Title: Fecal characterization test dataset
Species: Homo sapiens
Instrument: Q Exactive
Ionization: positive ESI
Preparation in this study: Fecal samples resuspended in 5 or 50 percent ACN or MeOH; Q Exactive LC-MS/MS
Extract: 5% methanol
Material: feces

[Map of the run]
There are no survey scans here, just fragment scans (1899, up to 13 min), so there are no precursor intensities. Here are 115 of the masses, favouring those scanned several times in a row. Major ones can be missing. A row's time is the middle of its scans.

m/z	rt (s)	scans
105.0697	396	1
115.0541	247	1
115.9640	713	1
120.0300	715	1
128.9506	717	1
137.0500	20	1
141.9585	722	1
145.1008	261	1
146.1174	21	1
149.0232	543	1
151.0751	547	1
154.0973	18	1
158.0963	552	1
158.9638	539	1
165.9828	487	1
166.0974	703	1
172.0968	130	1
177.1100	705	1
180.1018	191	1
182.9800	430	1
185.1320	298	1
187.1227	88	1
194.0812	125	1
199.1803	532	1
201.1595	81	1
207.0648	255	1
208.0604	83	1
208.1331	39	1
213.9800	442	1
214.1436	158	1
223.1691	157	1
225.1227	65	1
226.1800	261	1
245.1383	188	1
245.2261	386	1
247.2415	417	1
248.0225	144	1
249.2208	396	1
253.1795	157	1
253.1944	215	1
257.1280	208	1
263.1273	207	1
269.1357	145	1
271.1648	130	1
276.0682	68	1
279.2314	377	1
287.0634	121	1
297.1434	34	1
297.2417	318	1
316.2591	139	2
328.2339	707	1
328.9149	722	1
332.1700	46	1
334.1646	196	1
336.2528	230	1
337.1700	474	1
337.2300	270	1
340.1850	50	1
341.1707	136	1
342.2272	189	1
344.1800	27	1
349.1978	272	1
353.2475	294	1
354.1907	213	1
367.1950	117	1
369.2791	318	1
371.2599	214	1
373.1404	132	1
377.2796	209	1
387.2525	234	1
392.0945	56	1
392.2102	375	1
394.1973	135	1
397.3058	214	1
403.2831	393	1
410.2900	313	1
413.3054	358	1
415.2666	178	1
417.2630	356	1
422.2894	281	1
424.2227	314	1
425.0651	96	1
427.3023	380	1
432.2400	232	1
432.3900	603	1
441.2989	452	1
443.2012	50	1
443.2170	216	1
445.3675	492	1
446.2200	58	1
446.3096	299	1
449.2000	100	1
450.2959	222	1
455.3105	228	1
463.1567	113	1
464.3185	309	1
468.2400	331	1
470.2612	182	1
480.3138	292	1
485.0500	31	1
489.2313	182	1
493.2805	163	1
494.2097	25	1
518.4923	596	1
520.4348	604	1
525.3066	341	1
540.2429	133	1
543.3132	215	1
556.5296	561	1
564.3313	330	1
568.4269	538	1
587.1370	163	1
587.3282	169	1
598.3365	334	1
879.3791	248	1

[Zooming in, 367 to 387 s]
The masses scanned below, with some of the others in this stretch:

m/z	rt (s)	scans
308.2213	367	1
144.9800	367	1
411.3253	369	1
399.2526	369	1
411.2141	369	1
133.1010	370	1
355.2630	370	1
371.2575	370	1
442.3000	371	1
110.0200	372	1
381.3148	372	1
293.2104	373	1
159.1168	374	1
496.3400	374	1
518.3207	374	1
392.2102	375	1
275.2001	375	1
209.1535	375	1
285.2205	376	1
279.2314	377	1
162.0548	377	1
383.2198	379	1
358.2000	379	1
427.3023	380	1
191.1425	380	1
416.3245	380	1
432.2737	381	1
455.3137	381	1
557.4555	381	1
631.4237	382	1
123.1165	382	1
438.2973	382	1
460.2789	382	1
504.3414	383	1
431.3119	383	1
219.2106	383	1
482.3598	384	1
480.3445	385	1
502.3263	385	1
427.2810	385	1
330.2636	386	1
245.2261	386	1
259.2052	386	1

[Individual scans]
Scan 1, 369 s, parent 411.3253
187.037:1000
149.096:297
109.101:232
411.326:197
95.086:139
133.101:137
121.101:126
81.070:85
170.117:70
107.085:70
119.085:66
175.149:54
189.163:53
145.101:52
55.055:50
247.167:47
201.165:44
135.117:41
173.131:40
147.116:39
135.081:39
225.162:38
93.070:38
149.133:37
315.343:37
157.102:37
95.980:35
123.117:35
The ion is C28H43O2+. A better scan would help confirm this.

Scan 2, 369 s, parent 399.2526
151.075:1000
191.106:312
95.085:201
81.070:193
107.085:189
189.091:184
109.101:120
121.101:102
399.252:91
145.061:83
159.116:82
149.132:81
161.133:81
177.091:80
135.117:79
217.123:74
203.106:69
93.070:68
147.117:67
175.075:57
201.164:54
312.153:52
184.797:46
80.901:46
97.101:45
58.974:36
The ion is C25H35O4+. Confidence 1.00.
Peak formulas, by exact mass: 81.070 C6H9+; 93.070 C7H9+; 95.085 C7H11+; 97.101 C7H13+; 107.085 C8H11+; 109.101 C8H13+; 121.101 C9H13+; 135.117 C10H15+; 147.117 C11H15+; 149.132 C11H17+; 151.075 C9H11O2+; 159.116 C12H15+; 161.133 C12H17+; 175.075 C11H11O2+; 177.091 C11H13O2+; 189.091 C12H13O2+; 191.106 C12H15O2+; 201.164 C15H21+ loss of C10H14O4; 203.106 C13H15O2+ loss of C12H20O2; 217.123 C14H17O2+ loss of C11H18O2; 399.252 C25H35O4+ precursor

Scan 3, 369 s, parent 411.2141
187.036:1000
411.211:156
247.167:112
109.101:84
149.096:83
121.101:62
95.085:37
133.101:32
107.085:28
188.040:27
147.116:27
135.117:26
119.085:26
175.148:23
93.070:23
Ion C23H32NaO5+, likely [M+Na]+ of C23H32O5; structure open. Confidence 0.97.
Peak formulas, by exact mass: 109.101 C8H13+; 121.101 C9H13+; 149.096 C10H13O+; 187.036 C9H8NaO3+; 247.167 C14H24NaO2+ loss of C9H8O3; 411.211 C23H32NaO5+ precursor

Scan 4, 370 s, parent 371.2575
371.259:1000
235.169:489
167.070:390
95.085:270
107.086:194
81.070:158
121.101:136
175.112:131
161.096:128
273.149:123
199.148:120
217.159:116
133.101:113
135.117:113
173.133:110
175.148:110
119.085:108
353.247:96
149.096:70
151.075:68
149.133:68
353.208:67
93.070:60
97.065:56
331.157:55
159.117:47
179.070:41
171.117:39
The ion is C24H35O3+. Confidence 0.99.
Peak formulas, by exact mass: 81.070 C6H9+; 93.070 C7H9+; 95.085 C7H11+; 97.065 C6H9O+; 107.086 C8H11+; 119.085 C9H11+; 121.101 C9H13+; 133.101 C10H13+; 135.117 C10H15+; 149.096 C10H13O+; 149.133 C11H17+; 151.075 C9H11O2+; 159.117 C12H15+; 161.096 C11H13O+; 167.070 C9H11O3+; 171.117 C13H15+; 173.133 C13H17+ loss of C11H18O3; 175.112 C12H15O+ loss of C12H20O2; 175.148 C13H19+ loss of C11H16O3; 179.070 C10H11O3+ loss of C14H24; 199.148 C15H19+ loss of C9H16O3; 217.159 C15H21O+ loss of C9H14O2; 235.169 C15H23O2+ loss of C9H12O; 273.149 C17H21O3+ loss of C7H14; 353.247 C24H33O2+ loss of H2O; 371.259 C24H35O3+ precursor

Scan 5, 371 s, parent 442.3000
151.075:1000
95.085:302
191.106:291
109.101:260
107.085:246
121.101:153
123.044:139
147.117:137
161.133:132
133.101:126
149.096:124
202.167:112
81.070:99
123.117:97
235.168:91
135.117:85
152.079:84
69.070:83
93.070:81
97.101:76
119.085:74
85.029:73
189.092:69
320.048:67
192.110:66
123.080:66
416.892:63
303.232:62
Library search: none. Candidate ion formulas, none certain: C20H44NO9+, score 0.59. Top candidate: [M+NH4]+ of C20H40O9. Assuming C20H44NO9+: fragment formulas: 191.106 C12H15O2+, 189.092 C12H13O2+, 161.133 C12H17+, 151.075 C9H11O2+, 149.096 C10H13O+, 147.117 C11H15+, 135.117 C10H15+, 133.101 C10H13+, 123.117 C9H15+, 123.080 C8H11O+, 123.044 C7H7O2+, 121.101 C9H13+, 119.085 C9H11+, 109.101 C8H13+, 107.085 C8H11+, 97.101 C7H13+, 95.085 C7H11+, 93.070 C7H9+, 85.029 C4H5O2+, 81.070 C6H9+, 69.070 C5H9+.

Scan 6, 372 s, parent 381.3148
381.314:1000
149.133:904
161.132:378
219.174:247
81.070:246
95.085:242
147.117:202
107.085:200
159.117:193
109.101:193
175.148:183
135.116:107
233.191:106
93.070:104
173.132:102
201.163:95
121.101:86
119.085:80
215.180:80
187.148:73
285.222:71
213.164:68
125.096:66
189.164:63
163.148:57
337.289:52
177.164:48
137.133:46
The ion is C27H41O+. Confidence 0.99.
Peak formulas, by exact mass: 81.070 C6H9+; 93.070 C7H9+; 95.085 C7H11+; 107.085 C8H11+; 109.101 C8H13+; 119.085 C9H11+; 121.101 C9H13+; 125.096 C8H13O+; 135.116 C10H15+; 147.117 C11H15+; 149.133 C11H17+; 159.117 C12H15+; 161.132 C12H17+; 163.148 C12H19+; 173.132 C13H17+; 175.148 C13H19+; 177.164 C13H21+; 187.148 C14H19+ loss of C13H22O; 189.164 C14H21+ loss of C13H20O; 201.163 C15H21+ loss of C12H20O; 213.164 C16H21+ loss of C11H20O; 215.180 C16H23+ loss of C11H18O; 219.174 C15H23O+ loss of C12H18; 233.191 C16H25O+ loss of C11H16; 285.222 C20H29O+ loss of C7H12; 337.289 C25H37+ loss of C2H4O; 381.314 C27H41O+ precursor

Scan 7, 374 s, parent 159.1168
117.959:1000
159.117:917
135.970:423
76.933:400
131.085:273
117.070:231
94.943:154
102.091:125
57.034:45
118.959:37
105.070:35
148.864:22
The ion is C12H15+. Another ion of the same compound would help confirm this. Some main peaks are unassigned, so the spectrum may be mixed.

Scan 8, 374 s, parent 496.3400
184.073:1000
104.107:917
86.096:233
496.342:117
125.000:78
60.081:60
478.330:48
LPC 16:0, C24H50NO7P, [M+H]+; lysophosphatidylcholine by its class-specific fragments.
Peak formulas, by exact mass: 60.081 C3H10N+; 86.096 C5H12N+; 104.107 C5H14NO+; 125.000 C2H6O4P+; 184.073 C5H15NO4P+; 478.330 C24H49NO6P+ loss of H2O; 496.342 C24H51NO7P+ precursor

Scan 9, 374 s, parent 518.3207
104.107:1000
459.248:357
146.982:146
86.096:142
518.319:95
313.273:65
Elutes with scan 8, and together they fit one molecule, C24H50NO7P, as [M+H]+ there and [M+Na]+ here. C24H50NO7P, seen as [M+Na]+: LPC 16:0. Branching and the place of the chain on the backbone are not determined.
Peak formulas, by exact mass: 86.096 C5H12N+; 104.107 C5H14NO+; 146.982 C2H5NaO4P+; 313.273 C19H37O3+; 459.248 C21H41NaO7P+ loss of C3H9N; 518.319 C24H50NNaO7P+ precursor

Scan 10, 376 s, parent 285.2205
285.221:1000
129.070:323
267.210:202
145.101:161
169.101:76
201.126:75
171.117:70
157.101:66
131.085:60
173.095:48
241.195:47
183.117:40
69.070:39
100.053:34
The ion is C20H29O+. Confidence 1.00.
Peak formulas, by exact mass: 69.070 C5H9+; 129.070 C10H9+ loss of C10H20O; 131.085 C10H11+ loss of C10H18O; 145.101 C11H13+ loss of C9H16O; 157.101 C12H13+ loss of C8H16O; 169.101 C13H13+ loss of C7H16O; 171.117 C13H15+ loss of C7H14O; 183.117 C14H15+ loss of C6H14O; 241.195 C18H25+ loss of C2H4O; 267.210 C20H27+ loss of H2O; 285.221 C20H29O+ precursor

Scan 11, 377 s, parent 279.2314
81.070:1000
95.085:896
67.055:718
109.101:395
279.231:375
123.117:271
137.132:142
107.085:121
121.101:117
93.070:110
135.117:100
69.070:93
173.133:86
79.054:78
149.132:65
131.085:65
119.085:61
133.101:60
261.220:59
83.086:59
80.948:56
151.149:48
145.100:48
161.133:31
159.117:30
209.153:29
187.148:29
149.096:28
The ion is C18H31O2+. Confidence 1.00. Likely class: Fatty Acyls.
Peak formulas, by exact mass: 67.055 C5H7+; 69.070 C5H9+; 79.054 C6H7+; 81.070 C6H9+ loss of C12H22O2; 83.086 C6H11+ loss of C12H20O2; 93.070 C7H9+ loss of C11H22O2; 95.085 C7H11+ loss of C11H20O2; 107.085 C8H11+ loss of C10H20O2; 109.101 C8H13+ loss of C10H18O2; 119.085 C9H11+ loss of C9H20O2; 121.101 C9H13+ loss of C9H18O2; 123.117 C9H15+ loss of C9H16O2; 131.085 C10H11+; 133.101 C10H13+ loss of C8H18O2; 135.117 C10H15+ loss of C8H16O2; 137.132 C10H17+ loss of C8H14O2; 145.100 C11H13+; 149.132 C11H17+ loss of C7H14O2; 151.149 C11H19+ loss of C7H12O2; 279.231 C18H31O2+ precursor

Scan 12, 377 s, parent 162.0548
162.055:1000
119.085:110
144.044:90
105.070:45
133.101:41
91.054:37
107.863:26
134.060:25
Ion C9H8NO2+, likely [M+H]+ of C9H7NO2; structure open.

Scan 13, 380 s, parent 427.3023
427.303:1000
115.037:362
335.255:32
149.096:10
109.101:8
Ion C22H44NaO6+, likely [M+Na]+ of C22H44O6; structure open. Confidence 0.98.
Peak formulas, by exact mass: 115.037 C3H8NaO3+; 335.255 C19H36NaO3+ loss of C3H8O3; 427.303 C22H44NaO6+ precursor

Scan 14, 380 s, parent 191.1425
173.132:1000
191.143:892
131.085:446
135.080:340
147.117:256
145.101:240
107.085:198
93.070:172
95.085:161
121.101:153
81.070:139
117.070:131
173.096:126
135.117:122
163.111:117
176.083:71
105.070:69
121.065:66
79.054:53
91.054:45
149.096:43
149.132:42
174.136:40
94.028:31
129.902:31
The ion is C13H19O+. Confidence 1.00.
Peak formulas, by exact mass: 79.054 C6H7+ loss of C7H12O; 81.070 C6H9+ loss of C7H10O; 91.054 C7H7+ loss of C6H12O; 93.070 C7H9+ loss of C6H10O; 95.085 C7H11+ loss of C6H8O; 105.070 C8H9+ loss of C5H10O; 107.085 C8H11+ loss of C5H8O; 117.070 C9H9+ loss of C4H10O; 121.065 C8H9O+ loss of C5H10; 121.101 C9H13+ loss of C4H6O; 131.085 C10H11+ loss of C3H8O; 135.080 C9H11O+ loss of C4H8; 135.117 C10H15+ loss of C3H4O; 145.101 C11H13+ loss of C2H6O; 147.117 C11H15+ loss of C2H4O; 149.096 C10H13O+ loss of C3H6; 149.132 C11H17+ loss of C2H2O; 163.111 C11H15O+ loss of C2H4; 173.132 C13H17+ loss of H2O; 191.143 C13H19O+ precursor

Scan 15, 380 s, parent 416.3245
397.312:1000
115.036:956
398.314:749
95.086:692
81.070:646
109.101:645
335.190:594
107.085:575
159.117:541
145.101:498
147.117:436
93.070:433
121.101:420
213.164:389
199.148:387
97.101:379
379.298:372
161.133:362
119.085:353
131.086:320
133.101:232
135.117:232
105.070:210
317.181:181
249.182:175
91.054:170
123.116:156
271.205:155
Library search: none. No formula scored well. Losses from the precursor: H2O to 398.314. Fragments with one fitting formula: 161.133 C12H17+, 159.117 C12H15+, 147.117 C11H15+, 145.101 C11H13+, 135.117 C10H15+, 133.101 C10H13+, 123.116 C9H15+, 121.101 C9H13+, 119.085 C9H11+, 109.101 C8H13+, 107.085 C8H11+, 105.070 C8H9+, 97.101 C7H13+, 95.086 C7H11+, 93.070 C7H9+, 91.054 C7H7+, 81.070 C6H9+. Often a marker: 91.054 (benzyl or tropylium); isomers are possible.

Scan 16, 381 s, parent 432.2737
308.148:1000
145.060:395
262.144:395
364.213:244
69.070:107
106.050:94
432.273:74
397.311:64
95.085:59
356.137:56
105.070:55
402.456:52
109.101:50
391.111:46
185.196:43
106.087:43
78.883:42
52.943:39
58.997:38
Ion C25H38NO5+, likely [M+H]+ of C25H37NO5; structure open. Confidence 0.72.
Peak formulas, by exact mass: 69.070 C5H9+; 95.085 C7H11+; 105.070 C8H9+; 106.050 C3H8NO3+; 109.101 C8H13+; 262.144 C15H20NO3+ loss of C10H18O2; 308.148 C16H22NO5+ loss of C9H16; 364.213 C20H30NO5+ loss of C5H8; 432.273 C25H38NO5+ precursor

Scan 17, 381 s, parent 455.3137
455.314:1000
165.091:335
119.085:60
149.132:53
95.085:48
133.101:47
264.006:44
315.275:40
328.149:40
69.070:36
Best ion formula, uncertain: C29H43O4+. Confidence 0.65.
Peak formulas, by exact mass: 69.070 C5H9+; 95.085 C7H11+; 119.085 C9H11+; 133.101 C10H13+; 149.132 C11H17+; 165.091 C10H13O2+; 455.314 C29H43O4+ precursor

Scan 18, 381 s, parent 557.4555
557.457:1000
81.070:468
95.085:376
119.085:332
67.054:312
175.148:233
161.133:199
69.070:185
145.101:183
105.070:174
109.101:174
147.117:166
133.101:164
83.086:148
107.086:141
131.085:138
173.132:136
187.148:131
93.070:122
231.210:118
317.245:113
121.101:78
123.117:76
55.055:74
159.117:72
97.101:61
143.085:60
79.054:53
The ion is C36H61O4+. Confidence 1.00.
Peak formulas, by exact mass: 55.055 C4H7+; 67.054 C5H7+; 69.070 C5H9+; 79.054 C6H7+; 81.070 C6H9+; 83.086 C6H11+; 93.070 C7H9+; 95.085 C7H11+; 97.101 C7H13+; 105.070 C8H9+; 107.086 C8H11+; 109.101 C8H13+; 119.085 C9H11+; 121.101 C9H13+; 123.117 C9H15+; 131.085 C10H11+; 133.101 C10H13+; 143.085 C11H11+; 145.101 C11H13+; 147.117 C11H15+; 159.117 C12H15+; 161.133 C12H17+; 173.132 C13H17+; 175.148 C13H19+; 187.148 C14H19+; 231.210 C17H27+; 557.457 C36H61O4+ precursor

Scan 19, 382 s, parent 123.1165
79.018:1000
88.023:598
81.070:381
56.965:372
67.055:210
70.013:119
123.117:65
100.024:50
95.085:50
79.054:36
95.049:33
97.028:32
Best ion formula, uncertain: C9H15+. Some main peaks are unassigned, so the spectrum may be mixed.

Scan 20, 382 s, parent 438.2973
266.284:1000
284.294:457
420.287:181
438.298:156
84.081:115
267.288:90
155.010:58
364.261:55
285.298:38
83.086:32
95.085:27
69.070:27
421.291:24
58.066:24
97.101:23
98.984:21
[M+H]+ of LPE O-16:1, C21H44NO6P; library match, given at the level the spectrum supports.
Peak formulas, by exact mass: 83.086 C6H11+; 84.081 C5H10N+; 95.085 C7H11+; 97.101 C7H13+; 98.984 H4O4P+; 155.010 C3H8O5P+; 266.284 C18H36N+ loss of C3H9O6P; 284.294 C18H38NO+ loss of C3H7O5P; 364.261 C18H39NO4P+ loss of C3H6O2; 420.287 C21H43NO5P+ loss of H2O; 438.298 C21H45NO6P+ precursor

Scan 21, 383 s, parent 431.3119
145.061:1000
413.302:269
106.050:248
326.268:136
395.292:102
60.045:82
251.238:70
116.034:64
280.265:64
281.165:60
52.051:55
Ion C22H43N2O6+, likely [M+H]+ of C22H42N2O6; structure open. Confidence 0.96. Likely class: Carboxylic acids and derivatives.
Peak formulas, by exact mass: 60.045 C2H6NO+; 106.050 C3H8NO3+; 116.034 C4H6NO3+; 145.061 C5H9N2O3+; 251.238 C17H31O+ loss of C5H12N2O5; 326.268 C19H36NO3+ loss of C3H7NO3

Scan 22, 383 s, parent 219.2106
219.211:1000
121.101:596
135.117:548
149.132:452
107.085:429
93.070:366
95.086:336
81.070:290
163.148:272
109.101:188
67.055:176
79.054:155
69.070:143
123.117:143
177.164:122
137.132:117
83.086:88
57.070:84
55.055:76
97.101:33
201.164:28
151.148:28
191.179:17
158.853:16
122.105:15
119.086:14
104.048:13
The ion is C16H27+. Confidence 1.00.
Peak formulas, by exact mass: 55.055 C4H7+ loss of C12H20; 57.070 C4H9+ loss of C12H18; 67.055 C5H7+ loss of C11H20; 69.070 C5H9+ loss of C11H18; 79.054 C6H7+ loss of C10H20; 81.070 C6H9+ loss of C10H18; 83.086 C6H11+ loss of C10H16; 93.070 C7H9+ loss of C9H18; 95.086 C7H11+ loss of C9H16; 97.101 C7H13+ loss of C9H14; 107.085 C8H11+ loss of C8H16; 109.101 C8H13+ loss of C8H14; 121.101 C9H13+ loss of C7H14; 123.117 C9H15+ loss of C7H12; 135.117 C10H15+ loss of C6H12; 137.132 C10H17+ loss of C6H10; 149.132 C11H17+ loss of C5H10; 151.148 C11H19+ loss of C5H8; 163.148 C12H19+ loss of C4H8; 177.164 C13H21+ loss of C3H6; 219.211 C16H27+ precursor

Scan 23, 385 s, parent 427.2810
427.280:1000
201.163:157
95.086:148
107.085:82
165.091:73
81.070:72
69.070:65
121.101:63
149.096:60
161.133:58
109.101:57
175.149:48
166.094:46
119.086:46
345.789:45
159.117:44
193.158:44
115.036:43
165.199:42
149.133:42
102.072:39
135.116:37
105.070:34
Best ion formula, uncertain: C25H40NaO4+. Confidence 0.59.
Peak formulas, by exact mass: 69.070 C5H9+; 81.070 C6H9+; 95.086 C7H11+; 105.070 C8H9+; 107.085 C8H11+; 109.101 C8H13+; 115.036 C3H8NaO3+; 119.086 C9H11+; 121.101 C9H13+; 149.096 C10H13O+; 149.133 C11H17+; 159.117 C12H15+; 161.133 C12H17+; 165.091 C10H13O2+; 193.158 C13H21O+; 201.163 C15H21+; 427.280 C25H40NaO4+ precursor

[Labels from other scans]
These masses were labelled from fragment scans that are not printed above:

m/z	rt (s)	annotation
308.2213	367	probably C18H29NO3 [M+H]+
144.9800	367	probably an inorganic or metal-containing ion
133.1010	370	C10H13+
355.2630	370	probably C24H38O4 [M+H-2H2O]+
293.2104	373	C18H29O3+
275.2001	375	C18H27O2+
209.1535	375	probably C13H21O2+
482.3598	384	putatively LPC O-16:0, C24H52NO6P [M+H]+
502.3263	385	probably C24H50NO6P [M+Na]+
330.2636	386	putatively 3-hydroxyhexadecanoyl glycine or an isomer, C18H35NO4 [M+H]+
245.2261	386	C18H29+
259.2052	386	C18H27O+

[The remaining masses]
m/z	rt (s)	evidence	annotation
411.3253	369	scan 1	probably C28H43O2+
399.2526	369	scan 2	C25H35O4+
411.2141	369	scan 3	probably C23H32O5 [M+Na]+
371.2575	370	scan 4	C24H35O3+
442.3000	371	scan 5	unlabelled
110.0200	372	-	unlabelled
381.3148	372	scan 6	C27H41O+
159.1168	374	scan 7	probably C12H15+ (the spectrum may be mixed)
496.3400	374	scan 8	LPC 16:0, C24H50NO7P [M+H]+
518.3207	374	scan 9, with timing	probably [M+Na]+ of the molecule that gives 496.3400 (LPC 16:0)
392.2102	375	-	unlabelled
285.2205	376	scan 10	C20H29O+
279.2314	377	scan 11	C18H31O2+
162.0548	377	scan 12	probably C9H7NO2 [M+H]+
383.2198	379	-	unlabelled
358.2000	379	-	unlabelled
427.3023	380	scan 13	probably C22H44O6 [M+Na]+
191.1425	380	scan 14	C13H19O+
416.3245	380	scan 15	unlabelled
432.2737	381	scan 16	probably C25H37NO5 [M+H]+
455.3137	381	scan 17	tentatively C29H43O4+
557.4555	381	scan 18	C36H61O4+
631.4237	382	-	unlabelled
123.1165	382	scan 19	tentatively C9H15+ (the spectrum may be mixed)
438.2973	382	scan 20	putatively LPE O-16:1, C21H44NO6P [M+H]+
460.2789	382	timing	probably [M+Na]+ of the molecule that gives 438.2973 (putatively LPE O-16:1)
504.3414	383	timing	probably [M+Na]+ of the molecule that gives 482.3598 (putatively LPC O-16:0)
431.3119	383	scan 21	probably C22H42N2O6 [M+H]+
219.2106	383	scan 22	C16H27+
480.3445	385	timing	probably [M+H]+ of the molecule that gives 502.3263 (C24H50NO6P)
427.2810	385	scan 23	tentatively C25H40NaO4+

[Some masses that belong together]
- At 374 s, 2 masses probably come from one molecule, LPC 16:0 (C24H50NO7P): 496.3400 [M+H]+ and 518.3207 [M+Na]+.
- At 382 s, 2 masses probably come from one molecule, putatively LPE O-16:1 (C21H44NO6P): 438.2973 [M+H]+ and 460.2789 [M+Na]+.
- At 384 s, 2 masses probably come from one molecule, putatively LPC O-16:0 (C24H52NO6P): 482.3598 [M+H]+ and 504.3414 [M+Na]+.
- At 385 s, 2 masses probably come from one molecule, C24H50NO6P: 502.3263 [M+Na]+ and 480.3445 [M+H]+.